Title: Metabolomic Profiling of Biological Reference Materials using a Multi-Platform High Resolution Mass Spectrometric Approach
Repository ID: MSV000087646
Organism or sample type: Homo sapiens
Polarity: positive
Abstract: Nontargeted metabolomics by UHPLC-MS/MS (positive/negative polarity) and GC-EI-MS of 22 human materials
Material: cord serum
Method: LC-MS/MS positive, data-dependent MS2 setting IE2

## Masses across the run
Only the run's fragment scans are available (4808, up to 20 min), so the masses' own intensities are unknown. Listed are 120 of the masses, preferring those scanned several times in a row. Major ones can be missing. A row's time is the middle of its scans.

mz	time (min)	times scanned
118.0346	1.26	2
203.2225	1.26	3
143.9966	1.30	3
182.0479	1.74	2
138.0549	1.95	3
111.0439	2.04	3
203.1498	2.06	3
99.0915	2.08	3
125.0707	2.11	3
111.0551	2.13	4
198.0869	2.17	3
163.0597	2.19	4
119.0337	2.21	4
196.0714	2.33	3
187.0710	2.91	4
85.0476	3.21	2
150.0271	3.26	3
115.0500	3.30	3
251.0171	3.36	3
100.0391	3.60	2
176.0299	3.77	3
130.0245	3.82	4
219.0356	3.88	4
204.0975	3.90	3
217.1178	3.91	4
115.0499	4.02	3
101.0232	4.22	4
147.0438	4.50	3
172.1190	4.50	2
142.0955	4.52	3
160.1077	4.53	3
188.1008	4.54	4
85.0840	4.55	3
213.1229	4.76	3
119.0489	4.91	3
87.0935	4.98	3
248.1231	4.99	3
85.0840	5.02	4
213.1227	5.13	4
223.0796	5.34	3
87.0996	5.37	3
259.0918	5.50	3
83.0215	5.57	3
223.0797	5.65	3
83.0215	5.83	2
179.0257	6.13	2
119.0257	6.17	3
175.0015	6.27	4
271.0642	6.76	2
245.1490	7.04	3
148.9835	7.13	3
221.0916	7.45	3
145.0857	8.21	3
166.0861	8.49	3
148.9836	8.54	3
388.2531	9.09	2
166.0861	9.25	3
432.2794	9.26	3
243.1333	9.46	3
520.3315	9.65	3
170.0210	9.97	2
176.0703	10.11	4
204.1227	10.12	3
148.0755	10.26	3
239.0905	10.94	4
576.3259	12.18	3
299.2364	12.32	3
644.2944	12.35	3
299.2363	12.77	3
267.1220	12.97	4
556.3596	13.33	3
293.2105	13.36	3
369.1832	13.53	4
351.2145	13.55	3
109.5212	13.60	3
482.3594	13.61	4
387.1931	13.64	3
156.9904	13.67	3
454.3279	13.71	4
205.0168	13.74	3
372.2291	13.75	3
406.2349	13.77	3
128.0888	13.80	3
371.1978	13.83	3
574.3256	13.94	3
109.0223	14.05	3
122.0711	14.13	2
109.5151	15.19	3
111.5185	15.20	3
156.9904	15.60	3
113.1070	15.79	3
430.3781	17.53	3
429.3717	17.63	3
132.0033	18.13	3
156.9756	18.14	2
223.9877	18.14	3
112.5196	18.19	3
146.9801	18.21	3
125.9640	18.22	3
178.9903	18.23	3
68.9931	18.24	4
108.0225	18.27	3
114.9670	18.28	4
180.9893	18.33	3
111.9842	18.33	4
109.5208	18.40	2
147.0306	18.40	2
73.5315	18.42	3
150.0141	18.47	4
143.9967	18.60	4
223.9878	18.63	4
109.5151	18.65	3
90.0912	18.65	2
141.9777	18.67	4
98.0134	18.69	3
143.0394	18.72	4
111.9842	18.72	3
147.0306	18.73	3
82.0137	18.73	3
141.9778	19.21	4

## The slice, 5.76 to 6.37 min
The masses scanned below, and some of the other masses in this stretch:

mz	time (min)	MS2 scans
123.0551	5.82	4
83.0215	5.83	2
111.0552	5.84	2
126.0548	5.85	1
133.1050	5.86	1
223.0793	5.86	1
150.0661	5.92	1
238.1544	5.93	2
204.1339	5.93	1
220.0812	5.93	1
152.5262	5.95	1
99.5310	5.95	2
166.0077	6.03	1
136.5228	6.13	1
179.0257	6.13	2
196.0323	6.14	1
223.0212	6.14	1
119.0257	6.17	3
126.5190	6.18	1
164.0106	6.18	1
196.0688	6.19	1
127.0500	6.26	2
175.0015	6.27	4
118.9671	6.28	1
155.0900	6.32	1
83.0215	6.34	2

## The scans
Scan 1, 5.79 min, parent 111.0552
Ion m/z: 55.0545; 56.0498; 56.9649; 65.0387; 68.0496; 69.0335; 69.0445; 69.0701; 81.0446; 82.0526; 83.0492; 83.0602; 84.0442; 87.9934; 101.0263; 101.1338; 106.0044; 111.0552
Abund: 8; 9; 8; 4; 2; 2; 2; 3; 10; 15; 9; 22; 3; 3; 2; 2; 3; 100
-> [M+H]+ of C5H6N2O; best candidate, uncertain: Imidazole-4-acetaldehyde, O=CCc1c[nH]cn1. Estimated probability 0.69. Class: Azoles.
Chance of each structure for C5H6N2O [M+H]+: Imidazole-4-acetaldehyde, O=CCc1c[nH]cn1 (0.69); 1,2-dihydropyrazine-2-carbaldehyde, O=CC1C=NC=CN1 (0.04); other (0.27)
Fragment ions: 111.0552: precursor; 84.0442: C4H6NO+ (HCN lost); 83.0602: C4H7N2+ (CO lost); 81.0446: C4H5N2+ (CH2O lost); 69.0445: C3H5N2+ (C2H2O lost); 69.0335: C4H5O+ (CH2N2 lost); 68.0496: C4H6N+ (HNCO lost); 56.0498: C3H6N+ (C2HNO lost); 55.0545: C4H7+ (CN2O lost)

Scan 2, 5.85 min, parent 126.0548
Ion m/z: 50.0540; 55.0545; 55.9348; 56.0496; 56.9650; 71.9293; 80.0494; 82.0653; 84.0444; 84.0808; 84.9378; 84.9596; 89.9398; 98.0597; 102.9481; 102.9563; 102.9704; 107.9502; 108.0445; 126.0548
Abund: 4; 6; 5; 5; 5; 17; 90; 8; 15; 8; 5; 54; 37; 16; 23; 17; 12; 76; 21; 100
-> Composition C6H8NO2+; not identified further.

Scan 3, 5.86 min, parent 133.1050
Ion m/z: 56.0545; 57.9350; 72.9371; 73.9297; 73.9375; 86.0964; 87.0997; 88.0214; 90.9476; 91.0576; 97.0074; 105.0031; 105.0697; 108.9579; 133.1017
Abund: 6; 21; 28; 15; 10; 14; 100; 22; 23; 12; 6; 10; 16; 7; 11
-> Composition C6H14NO2+; not identified further. The selected precursor is its M+1 isotope peak.

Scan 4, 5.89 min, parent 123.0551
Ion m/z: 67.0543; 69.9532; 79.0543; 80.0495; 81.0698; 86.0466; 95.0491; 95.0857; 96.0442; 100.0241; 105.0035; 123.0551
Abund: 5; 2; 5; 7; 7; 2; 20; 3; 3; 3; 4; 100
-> Composition C6H7N2O+; not identified further.

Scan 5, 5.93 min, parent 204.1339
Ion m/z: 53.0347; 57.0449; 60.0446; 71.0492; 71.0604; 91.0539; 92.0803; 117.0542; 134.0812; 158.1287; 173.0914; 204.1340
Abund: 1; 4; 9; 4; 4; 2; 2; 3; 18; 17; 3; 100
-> Likely formula C8H17N3O3 ([M+H]+, ion C8H18N3O3+). Estimated probability 0.95.
Chance of each structure for C8H17N3O3 [M+H]+: CN=C(NC)NCCCC(O)C(=O)O (in silico) (0.22); other (0.78)
Fragment ions: 204.1340: precursor; 173.0914: C7H13N2O3+ (CH5N lost); 158.1287: C7H16N3O+ (CH2O2 lost); 134.0812: C5H12NO3+ (C3H6N2 lost); 117.0542: C5H9O3+ (C3H9N3 lost); 91.0539: C7H7+; 71.0604: C3H7N2+; 71.0492: C4H7O+; 60.0446: C2H6NO+; 57.0449: C2H5N2+

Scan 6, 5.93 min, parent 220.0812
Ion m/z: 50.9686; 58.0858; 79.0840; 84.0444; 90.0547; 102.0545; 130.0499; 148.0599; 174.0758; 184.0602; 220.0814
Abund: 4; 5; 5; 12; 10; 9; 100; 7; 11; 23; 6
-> Likely formula C8H13NO6 ([M+H]+, ion C8H14NO6+). Estimated probability 0.99. Class: Carboxylic acids and derivatives.
Chance of each structure for C8H13NO6 [M+H]+: N-lactoylglutamic acid, CC(O)C(=O)NC(CCC(=O)O)C(=O)O (0.49); other (0.51)
Fragment ions: 220.0814: precursor; 184.0602: C8H10NO4+ (2 H2O lost); 174.0758: C7H12NO4+ (CH2O2 lost); 148.0599: C5H10NO4+ (C3H4O2 lost); 130.0499: C5H8NO3+ (C3H6O3 lost); 102.0545: C4H8NO2+; 90.0547: C3H8NO2+; 84.0444: C4H6NO+

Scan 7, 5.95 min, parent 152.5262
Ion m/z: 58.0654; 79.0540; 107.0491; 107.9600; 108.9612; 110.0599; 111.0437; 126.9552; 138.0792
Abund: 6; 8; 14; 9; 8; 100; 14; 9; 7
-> Formula: undetermined. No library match.

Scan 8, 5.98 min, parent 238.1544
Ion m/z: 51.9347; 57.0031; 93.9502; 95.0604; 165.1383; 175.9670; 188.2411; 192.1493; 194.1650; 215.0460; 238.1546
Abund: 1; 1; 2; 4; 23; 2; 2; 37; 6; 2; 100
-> Likely formula C12H19N3O2 ([M+H]+, ion C12H20N3O2+). Estimated probability 0.99. Class: Carboxylic acids and derivatives.
Fragment ions: 238.1546: precursor; 194.1650: C11H20N3+ (CO2 lost); 192.1493: C11H18N3+ (CH2O2 lost); 165.1383: C10H17N2+ (C2H3NO2 lost); 95.0604: C5H7N2+

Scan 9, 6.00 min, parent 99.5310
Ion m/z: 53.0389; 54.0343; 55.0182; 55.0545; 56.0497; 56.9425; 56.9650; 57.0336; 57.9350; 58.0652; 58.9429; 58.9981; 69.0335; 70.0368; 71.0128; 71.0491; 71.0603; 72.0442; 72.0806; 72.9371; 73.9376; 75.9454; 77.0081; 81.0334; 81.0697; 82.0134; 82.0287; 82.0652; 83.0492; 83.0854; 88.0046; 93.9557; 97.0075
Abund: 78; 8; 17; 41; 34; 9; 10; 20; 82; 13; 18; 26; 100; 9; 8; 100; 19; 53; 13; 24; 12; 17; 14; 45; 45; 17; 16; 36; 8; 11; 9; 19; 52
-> Formula: undetermined. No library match.

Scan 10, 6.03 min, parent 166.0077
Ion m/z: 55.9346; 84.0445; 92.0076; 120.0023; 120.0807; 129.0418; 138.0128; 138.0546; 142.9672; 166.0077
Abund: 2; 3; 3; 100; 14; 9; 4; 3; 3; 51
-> Mass differences fit CH2O2 to 120.0023. Formula: undetermined. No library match.

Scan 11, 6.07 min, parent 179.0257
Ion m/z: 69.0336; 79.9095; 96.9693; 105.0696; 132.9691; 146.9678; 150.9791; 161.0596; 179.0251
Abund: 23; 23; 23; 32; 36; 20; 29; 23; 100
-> Likely inorganic or metal-containing ion. Estimated probability 0.65.

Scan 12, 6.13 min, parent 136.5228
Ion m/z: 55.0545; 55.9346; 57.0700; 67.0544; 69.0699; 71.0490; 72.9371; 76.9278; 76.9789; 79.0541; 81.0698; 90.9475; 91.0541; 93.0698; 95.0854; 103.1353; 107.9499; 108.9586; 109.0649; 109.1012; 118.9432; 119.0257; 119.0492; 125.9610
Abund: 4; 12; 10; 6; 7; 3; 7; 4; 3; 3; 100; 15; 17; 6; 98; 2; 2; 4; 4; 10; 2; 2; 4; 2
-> Formula: undetermined. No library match.

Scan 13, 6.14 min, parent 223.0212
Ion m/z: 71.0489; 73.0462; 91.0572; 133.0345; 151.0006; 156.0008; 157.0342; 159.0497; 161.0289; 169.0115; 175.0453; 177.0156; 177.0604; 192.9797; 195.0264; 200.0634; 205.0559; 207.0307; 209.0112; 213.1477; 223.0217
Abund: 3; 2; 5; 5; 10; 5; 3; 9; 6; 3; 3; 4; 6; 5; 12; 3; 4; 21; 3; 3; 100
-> Mass differences fit CO to 195.0264, CH2O2 to 177.0156. By mass alone: 71.0489 C4H7O+. Formula: undetermined. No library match.

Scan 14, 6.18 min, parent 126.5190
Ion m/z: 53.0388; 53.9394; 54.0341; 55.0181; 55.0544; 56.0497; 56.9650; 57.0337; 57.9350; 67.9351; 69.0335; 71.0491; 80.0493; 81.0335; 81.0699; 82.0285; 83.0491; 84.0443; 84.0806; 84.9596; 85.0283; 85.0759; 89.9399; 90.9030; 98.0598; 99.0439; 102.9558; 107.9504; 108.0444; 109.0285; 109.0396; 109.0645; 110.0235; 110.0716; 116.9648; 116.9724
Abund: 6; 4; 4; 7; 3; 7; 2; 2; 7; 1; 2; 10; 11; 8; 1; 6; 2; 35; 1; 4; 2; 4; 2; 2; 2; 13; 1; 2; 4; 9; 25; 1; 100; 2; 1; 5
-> Formula: undetermined. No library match.

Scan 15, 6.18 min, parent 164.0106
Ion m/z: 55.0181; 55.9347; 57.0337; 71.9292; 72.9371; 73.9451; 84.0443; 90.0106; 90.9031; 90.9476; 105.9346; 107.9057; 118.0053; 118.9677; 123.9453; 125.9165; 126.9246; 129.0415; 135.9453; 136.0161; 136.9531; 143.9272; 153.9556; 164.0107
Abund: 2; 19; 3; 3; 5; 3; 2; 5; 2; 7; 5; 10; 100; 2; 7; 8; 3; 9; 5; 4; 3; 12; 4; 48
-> Ion formula probably C6H7KNO2+. Another ion of the same compound would help confirm this. Estimated probability 0.80.
Fragment ions: 164.0107: precursor; 118.0053: C5H5KN+ (CH2O2 lost)

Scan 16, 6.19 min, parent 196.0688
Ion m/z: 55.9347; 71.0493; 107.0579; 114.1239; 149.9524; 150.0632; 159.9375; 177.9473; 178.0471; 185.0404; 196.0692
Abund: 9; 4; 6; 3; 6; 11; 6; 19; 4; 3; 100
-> Ion formula probably C6H11N3NaO3+.

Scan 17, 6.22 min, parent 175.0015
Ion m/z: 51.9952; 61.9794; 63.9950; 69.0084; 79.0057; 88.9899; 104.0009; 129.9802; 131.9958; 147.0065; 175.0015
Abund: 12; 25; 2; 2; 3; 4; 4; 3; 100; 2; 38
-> [M+K]+ of C5H4N4O; best candidate, uncertain: Hypoxanthine, Oc1ncnc2nc[nH]c12. Another ion of the same compound would help confirm this. Estimated probability 0.52.
Fragment ions: 175.0015: precursor; 131.9958: C4H3KN3+ (HNCO lost); 51.9952: C3O+•

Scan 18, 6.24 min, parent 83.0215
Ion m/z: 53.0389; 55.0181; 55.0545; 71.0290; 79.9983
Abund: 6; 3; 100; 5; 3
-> Likely formula CH4N2O ([M+Na]+, ion CH4N2NaO+).

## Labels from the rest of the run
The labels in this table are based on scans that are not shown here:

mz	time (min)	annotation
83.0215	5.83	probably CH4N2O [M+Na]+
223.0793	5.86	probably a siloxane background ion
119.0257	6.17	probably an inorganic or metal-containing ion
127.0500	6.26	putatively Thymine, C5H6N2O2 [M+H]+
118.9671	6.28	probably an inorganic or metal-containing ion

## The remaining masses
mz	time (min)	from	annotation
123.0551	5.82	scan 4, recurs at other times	probably C6H7N2O+ (perhaps background, or a peak's tail)
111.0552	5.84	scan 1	tentatively Imidazole-4-acetaldehyde, C5H6N2O [M+H]+
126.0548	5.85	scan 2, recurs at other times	probably C6H8NO2+ (perhaps background, or a peak's tail)
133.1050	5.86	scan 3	perhaps an isotope peak of C6H14NO2+
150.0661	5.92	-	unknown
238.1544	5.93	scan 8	probably C12H19N3O2 [M+H]+
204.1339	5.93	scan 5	probably C8H17N3O3 [M+H]+
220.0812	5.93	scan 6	probably C8H13NO6 [M+H]+
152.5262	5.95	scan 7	unknown
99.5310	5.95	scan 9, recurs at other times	unknown (perhaps background, or a peak's tail)
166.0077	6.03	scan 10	unknown
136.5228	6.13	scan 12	unknown
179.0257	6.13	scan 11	probably an inorganic or metal-containing ion
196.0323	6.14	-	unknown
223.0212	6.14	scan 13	unknown
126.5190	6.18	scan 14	unknown
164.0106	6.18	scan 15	tentatively C6H7KNO2+
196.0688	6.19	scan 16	tentatively C6H11N3NaO3+
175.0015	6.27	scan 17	tentatively Hypoxanthine, C5H4N4O [M+K]+
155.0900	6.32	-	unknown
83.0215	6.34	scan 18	probably CH4N2O [M+Na]+